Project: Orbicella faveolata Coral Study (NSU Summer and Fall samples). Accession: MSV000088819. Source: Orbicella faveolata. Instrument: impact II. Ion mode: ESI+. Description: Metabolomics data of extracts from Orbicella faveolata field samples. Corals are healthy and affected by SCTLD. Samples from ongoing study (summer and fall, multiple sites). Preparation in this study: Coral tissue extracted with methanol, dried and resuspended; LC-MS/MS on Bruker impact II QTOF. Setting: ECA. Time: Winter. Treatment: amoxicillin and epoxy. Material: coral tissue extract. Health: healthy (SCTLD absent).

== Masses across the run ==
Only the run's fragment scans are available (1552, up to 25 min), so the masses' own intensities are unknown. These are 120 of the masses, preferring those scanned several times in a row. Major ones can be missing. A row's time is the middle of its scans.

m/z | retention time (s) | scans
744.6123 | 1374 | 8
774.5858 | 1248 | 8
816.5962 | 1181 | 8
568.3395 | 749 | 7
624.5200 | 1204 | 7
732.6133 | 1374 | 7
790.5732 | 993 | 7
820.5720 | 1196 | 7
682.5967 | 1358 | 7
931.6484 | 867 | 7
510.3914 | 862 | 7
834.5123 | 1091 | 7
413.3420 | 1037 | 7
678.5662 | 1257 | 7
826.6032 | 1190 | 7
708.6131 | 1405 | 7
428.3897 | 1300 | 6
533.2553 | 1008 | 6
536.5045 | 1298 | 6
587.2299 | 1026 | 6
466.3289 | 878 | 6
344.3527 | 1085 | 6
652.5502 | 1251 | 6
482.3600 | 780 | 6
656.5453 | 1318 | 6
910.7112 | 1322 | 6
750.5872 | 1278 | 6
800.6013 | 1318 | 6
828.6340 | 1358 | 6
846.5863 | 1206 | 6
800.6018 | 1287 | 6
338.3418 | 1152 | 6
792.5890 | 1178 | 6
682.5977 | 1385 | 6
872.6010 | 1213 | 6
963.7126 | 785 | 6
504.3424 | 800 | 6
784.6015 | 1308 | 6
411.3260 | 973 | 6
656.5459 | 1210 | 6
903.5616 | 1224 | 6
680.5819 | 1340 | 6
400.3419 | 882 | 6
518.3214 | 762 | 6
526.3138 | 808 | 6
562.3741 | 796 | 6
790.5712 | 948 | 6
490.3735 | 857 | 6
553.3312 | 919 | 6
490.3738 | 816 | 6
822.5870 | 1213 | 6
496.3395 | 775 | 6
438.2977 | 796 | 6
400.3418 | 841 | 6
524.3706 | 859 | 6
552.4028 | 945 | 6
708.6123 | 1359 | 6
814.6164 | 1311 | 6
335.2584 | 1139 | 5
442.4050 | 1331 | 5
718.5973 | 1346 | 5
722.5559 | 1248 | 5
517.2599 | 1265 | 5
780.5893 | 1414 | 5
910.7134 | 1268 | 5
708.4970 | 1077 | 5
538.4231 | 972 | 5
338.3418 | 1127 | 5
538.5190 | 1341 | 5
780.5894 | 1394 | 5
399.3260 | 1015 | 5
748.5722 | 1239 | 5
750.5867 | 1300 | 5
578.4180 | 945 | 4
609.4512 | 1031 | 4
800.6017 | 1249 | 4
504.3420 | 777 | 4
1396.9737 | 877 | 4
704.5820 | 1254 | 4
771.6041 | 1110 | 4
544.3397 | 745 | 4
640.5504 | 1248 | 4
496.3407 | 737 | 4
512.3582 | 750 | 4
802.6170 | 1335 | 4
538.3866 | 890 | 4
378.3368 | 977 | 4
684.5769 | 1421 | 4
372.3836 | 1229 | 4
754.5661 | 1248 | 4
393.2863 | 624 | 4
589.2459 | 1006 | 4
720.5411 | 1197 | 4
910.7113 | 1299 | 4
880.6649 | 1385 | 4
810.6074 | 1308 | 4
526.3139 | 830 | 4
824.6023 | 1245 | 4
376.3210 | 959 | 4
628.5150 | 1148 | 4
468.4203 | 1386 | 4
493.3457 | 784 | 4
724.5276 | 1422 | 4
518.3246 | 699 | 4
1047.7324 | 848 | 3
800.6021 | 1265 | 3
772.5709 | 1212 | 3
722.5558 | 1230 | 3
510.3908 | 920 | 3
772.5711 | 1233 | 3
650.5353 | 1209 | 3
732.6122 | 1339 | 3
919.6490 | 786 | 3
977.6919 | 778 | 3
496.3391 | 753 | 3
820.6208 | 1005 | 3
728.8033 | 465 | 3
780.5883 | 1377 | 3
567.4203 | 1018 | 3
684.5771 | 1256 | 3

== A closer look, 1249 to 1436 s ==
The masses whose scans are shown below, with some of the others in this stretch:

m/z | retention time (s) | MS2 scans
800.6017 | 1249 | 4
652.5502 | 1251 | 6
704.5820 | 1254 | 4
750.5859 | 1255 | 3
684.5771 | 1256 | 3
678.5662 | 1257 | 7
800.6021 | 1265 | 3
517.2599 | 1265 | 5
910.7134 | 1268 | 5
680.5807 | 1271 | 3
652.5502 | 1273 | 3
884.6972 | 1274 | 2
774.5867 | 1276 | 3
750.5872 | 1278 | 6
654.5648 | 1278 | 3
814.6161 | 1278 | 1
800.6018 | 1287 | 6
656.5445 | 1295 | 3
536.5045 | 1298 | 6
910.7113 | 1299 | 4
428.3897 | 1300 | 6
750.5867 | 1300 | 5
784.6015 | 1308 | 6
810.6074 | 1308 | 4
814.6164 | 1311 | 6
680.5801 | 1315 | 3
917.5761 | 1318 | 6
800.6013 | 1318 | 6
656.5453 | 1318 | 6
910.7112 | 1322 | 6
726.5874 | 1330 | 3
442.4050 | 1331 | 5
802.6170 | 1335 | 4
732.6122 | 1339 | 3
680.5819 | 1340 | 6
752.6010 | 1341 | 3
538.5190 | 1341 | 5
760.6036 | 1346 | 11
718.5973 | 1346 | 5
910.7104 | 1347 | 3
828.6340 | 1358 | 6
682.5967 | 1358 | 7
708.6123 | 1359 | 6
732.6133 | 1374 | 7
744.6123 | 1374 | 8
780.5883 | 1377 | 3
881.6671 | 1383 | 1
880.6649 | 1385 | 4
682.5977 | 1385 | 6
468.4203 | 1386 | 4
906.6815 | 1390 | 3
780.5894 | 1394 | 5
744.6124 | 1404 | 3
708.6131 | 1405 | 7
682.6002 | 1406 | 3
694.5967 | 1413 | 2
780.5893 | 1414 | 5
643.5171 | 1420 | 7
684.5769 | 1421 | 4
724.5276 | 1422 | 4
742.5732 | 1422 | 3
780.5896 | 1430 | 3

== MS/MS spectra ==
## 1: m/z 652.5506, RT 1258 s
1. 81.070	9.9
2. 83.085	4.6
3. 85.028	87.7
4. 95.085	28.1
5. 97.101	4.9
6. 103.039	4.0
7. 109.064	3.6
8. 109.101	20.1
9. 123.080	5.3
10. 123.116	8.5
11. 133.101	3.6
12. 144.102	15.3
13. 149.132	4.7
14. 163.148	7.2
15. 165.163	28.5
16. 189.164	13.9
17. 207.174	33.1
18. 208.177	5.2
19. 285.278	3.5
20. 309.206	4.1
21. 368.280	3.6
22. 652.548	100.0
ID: C39H74NO6+; most likely C39H74NO6 as [M]+. No structure assigned. This scan alone may not settle the call.
Fragment ions:
652.548: precursor
368.280: C21H38NO4+
309.206: C18H29O4+
207.174: C14H23O+
189.164: C14H21+
165.163: C12H21+
163.148: C12H19+
149.132: C11H17+
144.102: C7H14NO2+
133.101: C10H13+
123.116: C9H15+
123.080: C8H11O+
109.101: C8H13+
109.064: C7H9O+
103.039: C4H7O3+
97.101: C7H13+
95.085: C7H11+
85.028: C4H5O2+
83.085: C6H11+
81.070: C6H9+

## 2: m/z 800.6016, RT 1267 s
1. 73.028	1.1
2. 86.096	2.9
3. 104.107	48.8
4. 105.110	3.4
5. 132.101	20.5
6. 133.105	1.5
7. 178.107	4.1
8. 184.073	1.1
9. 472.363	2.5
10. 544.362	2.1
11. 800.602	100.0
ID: Ion formula probably C48H82NO8+.
Fragment ions:
800.602: precursor
544.362: C32H50NO6+
472.363: C26H50NO6+
178.107: C7H16NO4+
132.101: C6H14NO2+
104.107: C5H14NO+
86.096: C5H12N+

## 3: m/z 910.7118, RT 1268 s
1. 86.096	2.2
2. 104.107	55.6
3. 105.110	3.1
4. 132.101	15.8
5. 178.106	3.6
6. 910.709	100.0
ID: Ion formula probably C56H96NO8+.
Fragment ions:
910.709: precursor
178.106: C7H16NO4+
132.101: C6H14NO2+
104.107: C5H14NO+

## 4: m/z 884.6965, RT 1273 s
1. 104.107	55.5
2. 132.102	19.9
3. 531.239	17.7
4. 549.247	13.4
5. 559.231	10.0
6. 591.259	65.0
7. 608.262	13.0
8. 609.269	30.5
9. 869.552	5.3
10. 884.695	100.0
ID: Low-mass fragments fit 132.102 C6H14NO2+, 104.107 C5H14NO+. Often a marker: 104.107 (choline); isomers are possible.

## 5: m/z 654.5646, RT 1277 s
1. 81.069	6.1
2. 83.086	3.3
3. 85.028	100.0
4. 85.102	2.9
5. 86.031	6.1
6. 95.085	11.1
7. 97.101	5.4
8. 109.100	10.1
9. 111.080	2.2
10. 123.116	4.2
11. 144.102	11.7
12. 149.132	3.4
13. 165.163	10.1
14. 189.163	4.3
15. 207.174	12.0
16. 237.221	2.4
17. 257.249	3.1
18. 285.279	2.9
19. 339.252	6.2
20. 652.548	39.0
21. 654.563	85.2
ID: Candidate ion formulas, none certain: C39H76NO6+, score 0.57. Assuming C39H76NO6+: assigned product ions: 339.252 C20H35O4+, 207.174 C14H23O+, 189.163 C14H21+, 165.163 C12H21+, 123.116 C9H15+, 109.100 C8H13+, 97.101 C7H13+, 95.085 C7H11+, 85.028 C4H5O2+, 81.069 C6H9+.

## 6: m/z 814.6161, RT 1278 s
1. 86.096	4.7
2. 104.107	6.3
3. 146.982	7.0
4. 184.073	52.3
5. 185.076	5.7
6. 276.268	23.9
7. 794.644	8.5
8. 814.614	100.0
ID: Low-mass fragments fit 104.107 C5H14NO+, 86.096 C5H12N+.

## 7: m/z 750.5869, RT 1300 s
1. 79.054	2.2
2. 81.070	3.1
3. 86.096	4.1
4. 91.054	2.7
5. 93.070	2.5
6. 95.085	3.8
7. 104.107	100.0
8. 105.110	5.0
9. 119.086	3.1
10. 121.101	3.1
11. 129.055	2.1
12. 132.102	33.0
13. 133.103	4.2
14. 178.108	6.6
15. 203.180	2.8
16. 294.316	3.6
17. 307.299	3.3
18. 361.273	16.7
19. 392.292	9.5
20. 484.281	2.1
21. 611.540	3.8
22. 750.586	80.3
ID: C44H80NO8+; most likely C44H79NO8 as [M+H]+. No structure assigned. Class: Glycerolipids.
Fragment ions:
750.586: precursor
361.273: C23H37O3+
178.108: C7H16NO4+
132.102: C6H14NO2+
104.107: C5H14NO+
86.096: C5H12N+

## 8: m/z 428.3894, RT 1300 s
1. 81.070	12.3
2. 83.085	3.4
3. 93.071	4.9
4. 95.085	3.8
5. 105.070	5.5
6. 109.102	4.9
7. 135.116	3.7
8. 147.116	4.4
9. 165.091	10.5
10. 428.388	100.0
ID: Ion formula probably C29H50NO+. This scan alone may not settle the call.
Fragment ions:
428.388: precursor
147.116: C11H15+
135.116: C10H15+
109.102: C8H13+
105.070: C8H9+
95.085: C7H11+
93.071: C7H9+
83.085: C6H11+
81.070: C6H9+

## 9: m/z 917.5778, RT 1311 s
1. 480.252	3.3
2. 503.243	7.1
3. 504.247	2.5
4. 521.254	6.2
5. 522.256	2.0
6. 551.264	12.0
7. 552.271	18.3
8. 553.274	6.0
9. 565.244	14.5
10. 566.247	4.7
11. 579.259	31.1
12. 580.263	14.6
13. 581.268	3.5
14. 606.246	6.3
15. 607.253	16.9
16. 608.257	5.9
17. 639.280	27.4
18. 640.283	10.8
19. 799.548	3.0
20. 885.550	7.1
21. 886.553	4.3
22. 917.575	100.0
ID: C56H77N4O7+; most likely C56H76N4O7 as [M+H]+. No structure assigned. Class: Tetrapyrroles and derivatives. This scan alone may not settle the call.
Fragment ions:
917.575: precursor
885.550: C55H73N4O6+ (loss of CH4O)
639.280: C36H39N4O7+
607.253: C35H35N4O6+
606.246: C37H36NO7+
579.259: C34H35N4O5+
565.244: C33H33N4O5+
552.271: C30H38N3O7+
551.264: C33H35N4O4+
480.252: C32H34NO3+
Structure candidates for C56H76N4O7 [M+H]+, most likely first:
C=Cc1c(C)c2cc3nc(c4c5nc(cc6[nH]c(cc1[nH]2)c(C)c6CC)C(C)=C5C(=O)OC4(OC)C(=O)OC)C(CCC(=O)OCC=C(C)CCCC(C)CCCC(C)CCCC(C)C)C3C: 0.29
C=Cc1c2[nH]c(c1C)C=C1N=C(C(=C(O)C(=O)OC)C3=NC(=CC4=NC(=C2)C(C)=C4CC)C(C)=C3C(=O)OC)C(CCC(=O)OCC=C(C)CCCC(C)CCCC(C)CCCC(C)C)C1C: 0.20
other: 0.51

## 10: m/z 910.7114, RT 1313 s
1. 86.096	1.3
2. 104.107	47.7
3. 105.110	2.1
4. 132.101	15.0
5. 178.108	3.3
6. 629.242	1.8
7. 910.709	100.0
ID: Ion formula probably C56H96NO8+.
Fragment ions:
910.709: precursor
178.108: C7H16NO4+
132.101: C6H14NO2+
104.107: C5H14NO+

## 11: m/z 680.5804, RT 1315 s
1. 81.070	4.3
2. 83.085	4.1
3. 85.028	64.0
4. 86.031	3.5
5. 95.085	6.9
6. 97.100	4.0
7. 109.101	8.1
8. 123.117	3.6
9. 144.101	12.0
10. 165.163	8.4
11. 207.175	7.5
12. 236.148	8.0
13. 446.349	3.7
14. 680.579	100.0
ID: Candidate ion formulas, none certain: C41H78NO6+, score 0.64. Assuming C41H78NO6+: peaks explained: 236.148 C10H22NO5+, 165.163 C12H21+, 123.117 C9H15+, 109.101 C8H13+, 97.100 C7H13+, 95.085 C7H11+, 85.028 C4H5O2+, 83.085 C6H11+, 81.070 C6H9+.

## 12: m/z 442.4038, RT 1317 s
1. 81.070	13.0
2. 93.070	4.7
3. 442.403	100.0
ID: The ion is C30H52NO+. This scan alone may not settle the call.
Fragment ions:
442.403: precursor
93.070: C7H9+
81.070: C6H9+

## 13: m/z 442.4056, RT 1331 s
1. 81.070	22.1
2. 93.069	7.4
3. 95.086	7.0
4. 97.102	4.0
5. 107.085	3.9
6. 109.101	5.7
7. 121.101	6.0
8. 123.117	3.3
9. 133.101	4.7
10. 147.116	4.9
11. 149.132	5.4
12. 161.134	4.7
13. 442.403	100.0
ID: Ion formula probably C30H52NO+.
Fragment ions:
442.403: precursor
149.132: C11H17+
147.116: C11H15+
133.101: C10H13+
123.117: C9H15+
121.101: C9H13+
109.101: C8H13+
107.085: C8H11+
97.102: C7H13+
95.086: C7H11+
93.069: C7H9+
81.070: C6H9+

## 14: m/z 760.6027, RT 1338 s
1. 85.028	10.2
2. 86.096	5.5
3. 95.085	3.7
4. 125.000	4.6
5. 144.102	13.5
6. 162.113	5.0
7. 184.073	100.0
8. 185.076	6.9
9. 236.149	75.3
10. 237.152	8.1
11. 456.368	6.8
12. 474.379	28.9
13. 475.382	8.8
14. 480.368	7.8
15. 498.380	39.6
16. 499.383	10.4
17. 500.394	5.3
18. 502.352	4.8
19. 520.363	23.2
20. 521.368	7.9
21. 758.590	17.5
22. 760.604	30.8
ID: Low-mass fragments fit 144.102 C7H14NO2+, 86.096 C5H12N+, 85.028 C4H5O2+.

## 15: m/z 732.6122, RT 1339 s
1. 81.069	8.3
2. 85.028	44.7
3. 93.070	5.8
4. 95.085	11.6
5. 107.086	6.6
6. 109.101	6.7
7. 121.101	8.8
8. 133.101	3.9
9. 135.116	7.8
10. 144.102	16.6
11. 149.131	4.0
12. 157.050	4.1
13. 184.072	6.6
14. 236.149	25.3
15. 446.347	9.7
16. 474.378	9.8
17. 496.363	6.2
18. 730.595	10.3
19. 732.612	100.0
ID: Candidate ion formulas, none certain: C45H82NO6+, score 0.85. Assuming C45H82NO6+: fragment formulas: 496.363 C28H50NO6+, 474.378 C26H52NO6+, 446.347 C24H48NO6+, 236.149 C10H22NO5+, 157.050 C7H9O4+, 149.131 C11H17+, 135.116 C10H15+, 133.101 C10H13+, 121.101 C9H13+, 109.101 C8H13+, 107.086 C8H11+, 95.085 C7H11+, 93.070 C7H9+, 85.028 C4H5O2+, 81.069 C6H9+.

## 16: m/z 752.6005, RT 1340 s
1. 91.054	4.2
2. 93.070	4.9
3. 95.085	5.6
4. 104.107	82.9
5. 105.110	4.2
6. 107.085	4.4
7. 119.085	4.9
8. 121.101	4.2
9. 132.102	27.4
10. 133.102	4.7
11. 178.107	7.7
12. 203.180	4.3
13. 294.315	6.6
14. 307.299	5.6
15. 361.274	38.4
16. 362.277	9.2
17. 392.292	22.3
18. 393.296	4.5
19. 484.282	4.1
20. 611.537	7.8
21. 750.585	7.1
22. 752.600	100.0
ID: Ion formula probably C44H82NO8+.
Fragment ions:
752.600: precursor
611.537: C41H71O3+
392.292: C24H40O4+•
361.274: C23H37O3+
307.299: C21H39O+
294.315: C20H40N+
203.180: C15H23+
178.107: C7H16NO4+
133.102: C10H13+
132.102: C6H14NO2+
121.101: C9H13+
119.085: C9H11+
107.085: C8H11+
104.107: C5H14NO+
95.085: C7H11+
93.070: C7H9+
91.054: C7H7+

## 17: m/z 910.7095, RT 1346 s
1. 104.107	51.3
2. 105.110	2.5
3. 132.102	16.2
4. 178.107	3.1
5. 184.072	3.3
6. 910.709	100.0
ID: Ion formula probably C56H96NO8+.
Fragment ions:
910.709: precursor
178.107: C7H16NO4+
132.102: C6H14NO2+
104.107: C5H14NO+

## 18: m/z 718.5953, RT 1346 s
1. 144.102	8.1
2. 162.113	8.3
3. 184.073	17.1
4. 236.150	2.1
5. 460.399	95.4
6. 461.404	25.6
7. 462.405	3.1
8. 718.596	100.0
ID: Low-mass fragments fit 162.113 C7H16NO3+, 144.102 C7H14NO2+.

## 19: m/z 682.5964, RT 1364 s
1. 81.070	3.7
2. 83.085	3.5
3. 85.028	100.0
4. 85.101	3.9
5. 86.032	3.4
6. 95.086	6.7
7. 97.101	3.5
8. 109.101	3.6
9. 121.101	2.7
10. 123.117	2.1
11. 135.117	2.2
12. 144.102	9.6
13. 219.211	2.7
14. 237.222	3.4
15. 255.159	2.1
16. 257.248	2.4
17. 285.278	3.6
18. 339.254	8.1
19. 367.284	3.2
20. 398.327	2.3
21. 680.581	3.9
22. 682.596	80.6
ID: Candidate ion formulas, none certain: C41H80NO6+, score 0.88. Assuming C41H80NO6+: fragments: 339.254 C20H35O4+, 95.086 C7H11+, 85.028 C4H5O2+.

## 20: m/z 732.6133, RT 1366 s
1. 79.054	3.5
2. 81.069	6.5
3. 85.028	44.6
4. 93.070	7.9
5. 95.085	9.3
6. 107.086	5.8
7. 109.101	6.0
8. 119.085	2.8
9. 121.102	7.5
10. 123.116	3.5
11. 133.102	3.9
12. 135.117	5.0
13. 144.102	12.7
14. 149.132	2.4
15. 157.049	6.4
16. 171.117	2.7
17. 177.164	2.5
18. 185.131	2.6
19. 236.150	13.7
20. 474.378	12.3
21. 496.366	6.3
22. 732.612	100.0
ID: Candidate ion formulas, none certain: C45H82NO6+, score 0.90. Assuming C45H82NO6+: assigned ions: 474.378 C26H52NO6+, 236.150 C10H22NO5+, 185.131 C14H17+, 177.164 C13H21+, 171.117 C13H15+, 157.049 C7H9O4+, 149.132 C11H17+, 135.117 C10H15+, 133.102 C10H13+, 123.116 C9H15+, 121.102 C9H13+, 119.085 C9H11+, 109.101 C8H13+, 107.086 C8H11+, 95.085 C7H11+, 93.070 C7H9+, 85.028 C4H5O2+, 81.069 C6H9+, 79.054 C6H7+.

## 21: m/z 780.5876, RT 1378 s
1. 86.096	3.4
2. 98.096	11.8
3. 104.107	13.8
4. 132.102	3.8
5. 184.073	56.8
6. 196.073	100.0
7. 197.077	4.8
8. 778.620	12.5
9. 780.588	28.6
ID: Ion formula probably C45H83NO7P+. Class: Glycerophospholipids.
Fragment ions:
780.588: precursor
196.073: C6H15NO4P+
104.107: C5H14NO+
98.096: C6H12N+

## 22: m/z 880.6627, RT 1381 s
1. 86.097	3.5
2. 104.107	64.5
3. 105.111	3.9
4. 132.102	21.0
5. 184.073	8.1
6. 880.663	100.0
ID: Low-mass fragments fit 132.102 C6H14NO2+, 104.107 C5H14NO+, 86.097 C5H12N+. Often a marker: 104.107 (choline); isomers are possible.

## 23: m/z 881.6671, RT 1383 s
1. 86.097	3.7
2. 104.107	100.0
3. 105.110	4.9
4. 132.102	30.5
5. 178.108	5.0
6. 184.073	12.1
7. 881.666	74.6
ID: Low-mass fragments fit 132.102 C6H14NO2+, 104.107 C5H14NO+. Often a marker: 104.107 (choline); isomers are possible.

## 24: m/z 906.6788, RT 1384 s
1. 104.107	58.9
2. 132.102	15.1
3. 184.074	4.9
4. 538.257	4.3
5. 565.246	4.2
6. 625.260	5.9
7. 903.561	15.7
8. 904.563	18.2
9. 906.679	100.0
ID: Low-mass fragments fit 132.102 C6H14NO2+, 104.107 C5H14NO+. Often a marker: 104.107 (choline); isomers are possible.

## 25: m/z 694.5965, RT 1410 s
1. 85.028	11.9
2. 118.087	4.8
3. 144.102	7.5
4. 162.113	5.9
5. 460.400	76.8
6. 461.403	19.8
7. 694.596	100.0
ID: Candidate ion formulas, none certain: C42H80NO6+, score 0.58. Assuming C42H80NO6+: assigned product ions: 460.400 C26H54NO5+, 85.028 C4H5O2+.

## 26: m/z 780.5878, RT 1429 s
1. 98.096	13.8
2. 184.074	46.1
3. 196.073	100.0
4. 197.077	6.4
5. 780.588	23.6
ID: Ion formula probably C45H83NO7P+.
Fragment ions:
780.588: precursor
196.073: C6H15NO4P+
98.096: C6H12N+

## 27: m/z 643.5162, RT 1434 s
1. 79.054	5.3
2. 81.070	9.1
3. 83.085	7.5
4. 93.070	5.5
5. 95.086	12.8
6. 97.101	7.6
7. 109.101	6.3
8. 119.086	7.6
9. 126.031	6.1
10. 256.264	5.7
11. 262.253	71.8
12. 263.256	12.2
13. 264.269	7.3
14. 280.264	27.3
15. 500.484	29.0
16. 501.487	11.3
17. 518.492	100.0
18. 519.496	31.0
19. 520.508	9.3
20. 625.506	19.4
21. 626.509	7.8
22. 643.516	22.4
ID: Tentatively CCCCCCCCCC=CCCC=CC(O)C(COP(=O)(O)CCN)NC(=O)CCCCCCCCCCCCCCC or a related isomer (C36H71N2O5P, [M+H]+).
Fragment ions:
643.516: precursor
625.506: C36H70N2O4P+ (loss of H2O)
520.508: C34H66NO2+
518.492: C34H64NO2+
500.484: C34H62NO+
280.264: C18H34NO+
264.269: C18H34N+
262.253: C18H32N+
256.264: C16H34NO+
126.031: C2H9NO3P+
119.086: C9H11+
109.101: C8H13+
97.101: C7H13+
95.086: C7H11+
93.070: C7H9+
83.085: C6H11+
81.070: C6H9+
79.054: C6H7+

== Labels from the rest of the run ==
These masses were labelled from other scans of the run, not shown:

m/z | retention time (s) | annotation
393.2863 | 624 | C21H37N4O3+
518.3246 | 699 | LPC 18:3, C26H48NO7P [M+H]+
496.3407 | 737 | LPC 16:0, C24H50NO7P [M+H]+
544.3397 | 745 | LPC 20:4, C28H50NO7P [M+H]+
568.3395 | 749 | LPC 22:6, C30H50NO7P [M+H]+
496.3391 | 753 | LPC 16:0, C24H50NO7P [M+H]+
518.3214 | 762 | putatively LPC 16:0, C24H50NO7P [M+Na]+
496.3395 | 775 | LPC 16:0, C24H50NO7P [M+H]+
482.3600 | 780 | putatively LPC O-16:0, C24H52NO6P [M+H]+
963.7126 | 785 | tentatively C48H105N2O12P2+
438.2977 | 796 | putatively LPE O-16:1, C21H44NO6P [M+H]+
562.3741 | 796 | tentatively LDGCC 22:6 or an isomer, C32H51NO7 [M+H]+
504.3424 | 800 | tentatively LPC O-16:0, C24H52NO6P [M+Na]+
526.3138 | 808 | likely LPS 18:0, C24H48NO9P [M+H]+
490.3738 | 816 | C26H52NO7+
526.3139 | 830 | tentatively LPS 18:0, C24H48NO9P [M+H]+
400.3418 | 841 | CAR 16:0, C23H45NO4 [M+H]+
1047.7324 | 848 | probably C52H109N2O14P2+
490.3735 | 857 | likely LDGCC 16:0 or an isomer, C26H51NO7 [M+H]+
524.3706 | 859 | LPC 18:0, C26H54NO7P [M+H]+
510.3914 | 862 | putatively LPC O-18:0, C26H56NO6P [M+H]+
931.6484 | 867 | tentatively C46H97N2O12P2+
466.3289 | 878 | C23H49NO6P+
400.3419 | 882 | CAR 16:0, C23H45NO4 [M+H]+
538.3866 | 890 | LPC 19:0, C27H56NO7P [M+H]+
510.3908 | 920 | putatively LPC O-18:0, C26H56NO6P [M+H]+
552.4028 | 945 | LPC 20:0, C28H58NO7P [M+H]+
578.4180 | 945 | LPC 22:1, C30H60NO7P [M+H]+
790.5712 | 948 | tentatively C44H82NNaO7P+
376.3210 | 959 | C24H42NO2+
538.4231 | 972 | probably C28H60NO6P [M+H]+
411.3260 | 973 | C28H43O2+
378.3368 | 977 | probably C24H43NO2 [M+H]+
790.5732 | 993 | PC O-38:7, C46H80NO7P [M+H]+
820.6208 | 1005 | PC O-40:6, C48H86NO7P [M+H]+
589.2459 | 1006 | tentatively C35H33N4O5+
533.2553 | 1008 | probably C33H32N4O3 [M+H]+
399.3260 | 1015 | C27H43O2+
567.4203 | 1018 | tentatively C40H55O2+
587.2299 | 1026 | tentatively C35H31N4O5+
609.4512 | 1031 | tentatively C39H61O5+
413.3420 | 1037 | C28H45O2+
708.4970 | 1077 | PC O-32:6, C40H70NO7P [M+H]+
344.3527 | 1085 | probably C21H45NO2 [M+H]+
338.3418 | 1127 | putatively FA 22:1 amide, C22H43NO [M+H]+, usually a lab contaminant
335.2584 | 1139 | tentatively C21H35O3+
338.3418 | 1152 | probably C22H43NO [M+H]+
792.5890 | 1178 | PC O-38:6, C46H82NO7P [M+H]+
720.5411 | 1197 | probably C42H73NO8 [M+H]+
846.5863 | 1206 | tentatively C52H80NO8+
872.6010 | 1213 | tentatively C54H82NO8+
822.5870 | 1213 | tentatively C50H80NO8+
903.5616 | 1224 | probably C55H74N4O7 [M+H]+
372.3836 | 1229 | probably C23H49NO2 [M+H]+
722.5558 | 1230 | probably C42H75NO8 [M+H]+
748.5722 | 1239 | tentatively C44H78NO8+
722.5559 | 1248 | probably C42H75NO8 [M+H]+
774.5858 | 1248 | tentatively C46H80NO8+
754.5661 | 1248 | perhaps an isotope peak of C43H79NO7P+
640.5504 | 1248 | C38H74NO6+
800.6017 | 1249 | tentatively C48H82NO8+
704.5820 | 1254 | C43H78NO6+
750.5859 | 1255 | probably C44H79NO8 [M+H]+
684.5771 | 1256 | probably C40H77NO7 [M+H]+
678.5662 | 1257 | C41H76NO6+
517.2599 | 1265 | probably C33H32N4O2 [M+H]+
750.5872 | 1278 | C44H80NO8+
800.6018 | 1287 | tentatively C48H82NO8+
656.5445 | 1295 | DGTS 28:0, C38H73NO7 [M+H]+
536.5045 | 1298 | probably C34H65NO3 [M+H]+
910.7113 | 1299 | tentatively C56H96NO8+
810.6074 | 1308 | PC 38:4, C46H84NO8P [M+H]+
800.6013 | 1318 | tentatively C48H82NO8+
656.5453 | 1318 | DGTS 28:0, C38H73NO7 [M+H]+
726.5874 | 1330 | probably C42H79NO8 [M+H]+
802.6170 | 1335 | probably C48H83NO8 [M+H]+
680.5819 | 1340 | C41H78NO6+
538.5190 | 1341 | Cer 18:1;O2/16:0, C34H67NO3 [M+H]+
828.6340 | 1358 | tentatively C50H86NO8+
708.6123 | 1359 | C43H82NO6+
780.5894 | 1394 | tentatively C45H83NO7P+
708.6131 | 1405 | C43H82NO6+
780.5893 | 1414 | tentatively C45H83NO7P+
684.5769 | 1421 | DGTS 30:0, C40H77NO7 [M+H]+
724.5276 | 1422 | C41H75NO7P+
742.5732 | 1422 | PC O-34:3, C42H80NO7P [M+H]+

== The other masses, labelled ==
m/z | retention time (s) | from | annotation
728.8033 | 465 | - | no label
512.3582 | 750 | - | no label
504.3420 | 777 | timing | probably [M+Na]+ of the molecule that gives 482.3600 (putatively LPC O-16:0)
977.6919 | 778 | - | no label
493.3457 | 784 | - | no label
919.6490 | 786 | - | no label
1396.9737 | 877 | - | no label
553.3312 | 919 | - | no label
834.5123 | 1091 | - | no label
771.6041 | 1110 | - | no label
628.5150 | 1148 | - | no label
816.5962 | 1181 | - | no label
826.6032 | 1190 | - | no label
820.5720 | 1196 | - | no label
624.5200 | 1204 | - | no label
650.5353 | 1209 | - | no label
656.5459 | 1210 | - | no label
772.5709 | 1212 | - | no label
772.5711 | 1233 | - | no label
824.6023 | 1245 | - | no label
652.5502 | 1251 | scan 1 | probably C39H74NO6 [M]+
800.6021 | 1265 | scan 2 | tentatively C48H82NO8+
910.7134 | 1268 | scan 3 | tentatively C56H96NO8+
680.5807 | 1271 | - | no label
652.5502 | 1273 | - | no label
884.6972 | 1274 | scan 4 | no label
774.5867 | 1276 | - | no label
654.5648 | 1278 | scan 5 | no label
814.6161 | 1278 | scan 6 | no label
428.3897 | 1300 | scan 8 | tentatively C29H50NO+
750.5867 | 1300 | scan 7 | probably C44H79NO8 [M+H]+
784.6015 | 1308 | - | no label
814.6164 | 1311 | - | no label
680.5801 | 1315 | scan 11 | no label
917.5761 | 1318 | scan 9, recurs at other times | probably C56H76N4O7 [M+H]+ (perhaps background, or a peak's tail)
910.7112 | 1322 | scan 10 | tentatively C56H96NO8+
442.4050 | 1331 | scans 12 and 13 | probably C30H52NO+
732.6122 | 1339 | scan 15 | no label
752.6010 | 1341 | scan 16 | tentatively C44H82NO8+
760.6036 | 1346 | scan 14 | no label
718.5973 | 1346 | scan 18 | no label
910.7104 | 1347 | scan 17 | tentatively C56H96NO8+
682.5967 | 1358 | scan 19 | no label
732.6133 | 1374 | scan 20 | no label
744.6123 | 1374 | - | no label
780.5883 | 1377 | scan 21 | tentatively C45H83NO7P+
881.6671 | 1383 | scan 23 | no label
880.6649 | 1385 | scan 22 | no label
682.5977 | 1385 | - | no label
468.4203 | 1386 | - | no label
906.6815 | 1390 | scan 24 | no label
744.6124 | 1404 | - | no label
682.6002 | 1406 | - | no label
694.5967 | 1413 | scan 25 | no label
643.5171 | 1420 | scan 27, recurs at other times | tentatively CCCCCCCCCC=CCCC=CC(O)C(COP(=O)(O)CCN)NC(=O)CCCCCCCCCCCCCCC or an isomer, C36H71N2O5P [M+H]+ (perhaps background, or a peak's tail)
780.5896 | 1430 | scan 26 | tentatively C45H83NO7P+

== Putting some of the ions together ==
- At 780 s, 2 masses probably come from one molecule, putatively LPC O-16:0 (C24H52NO6P): 482.3600 [M+H]+ and 504.3420 [M+Na]+.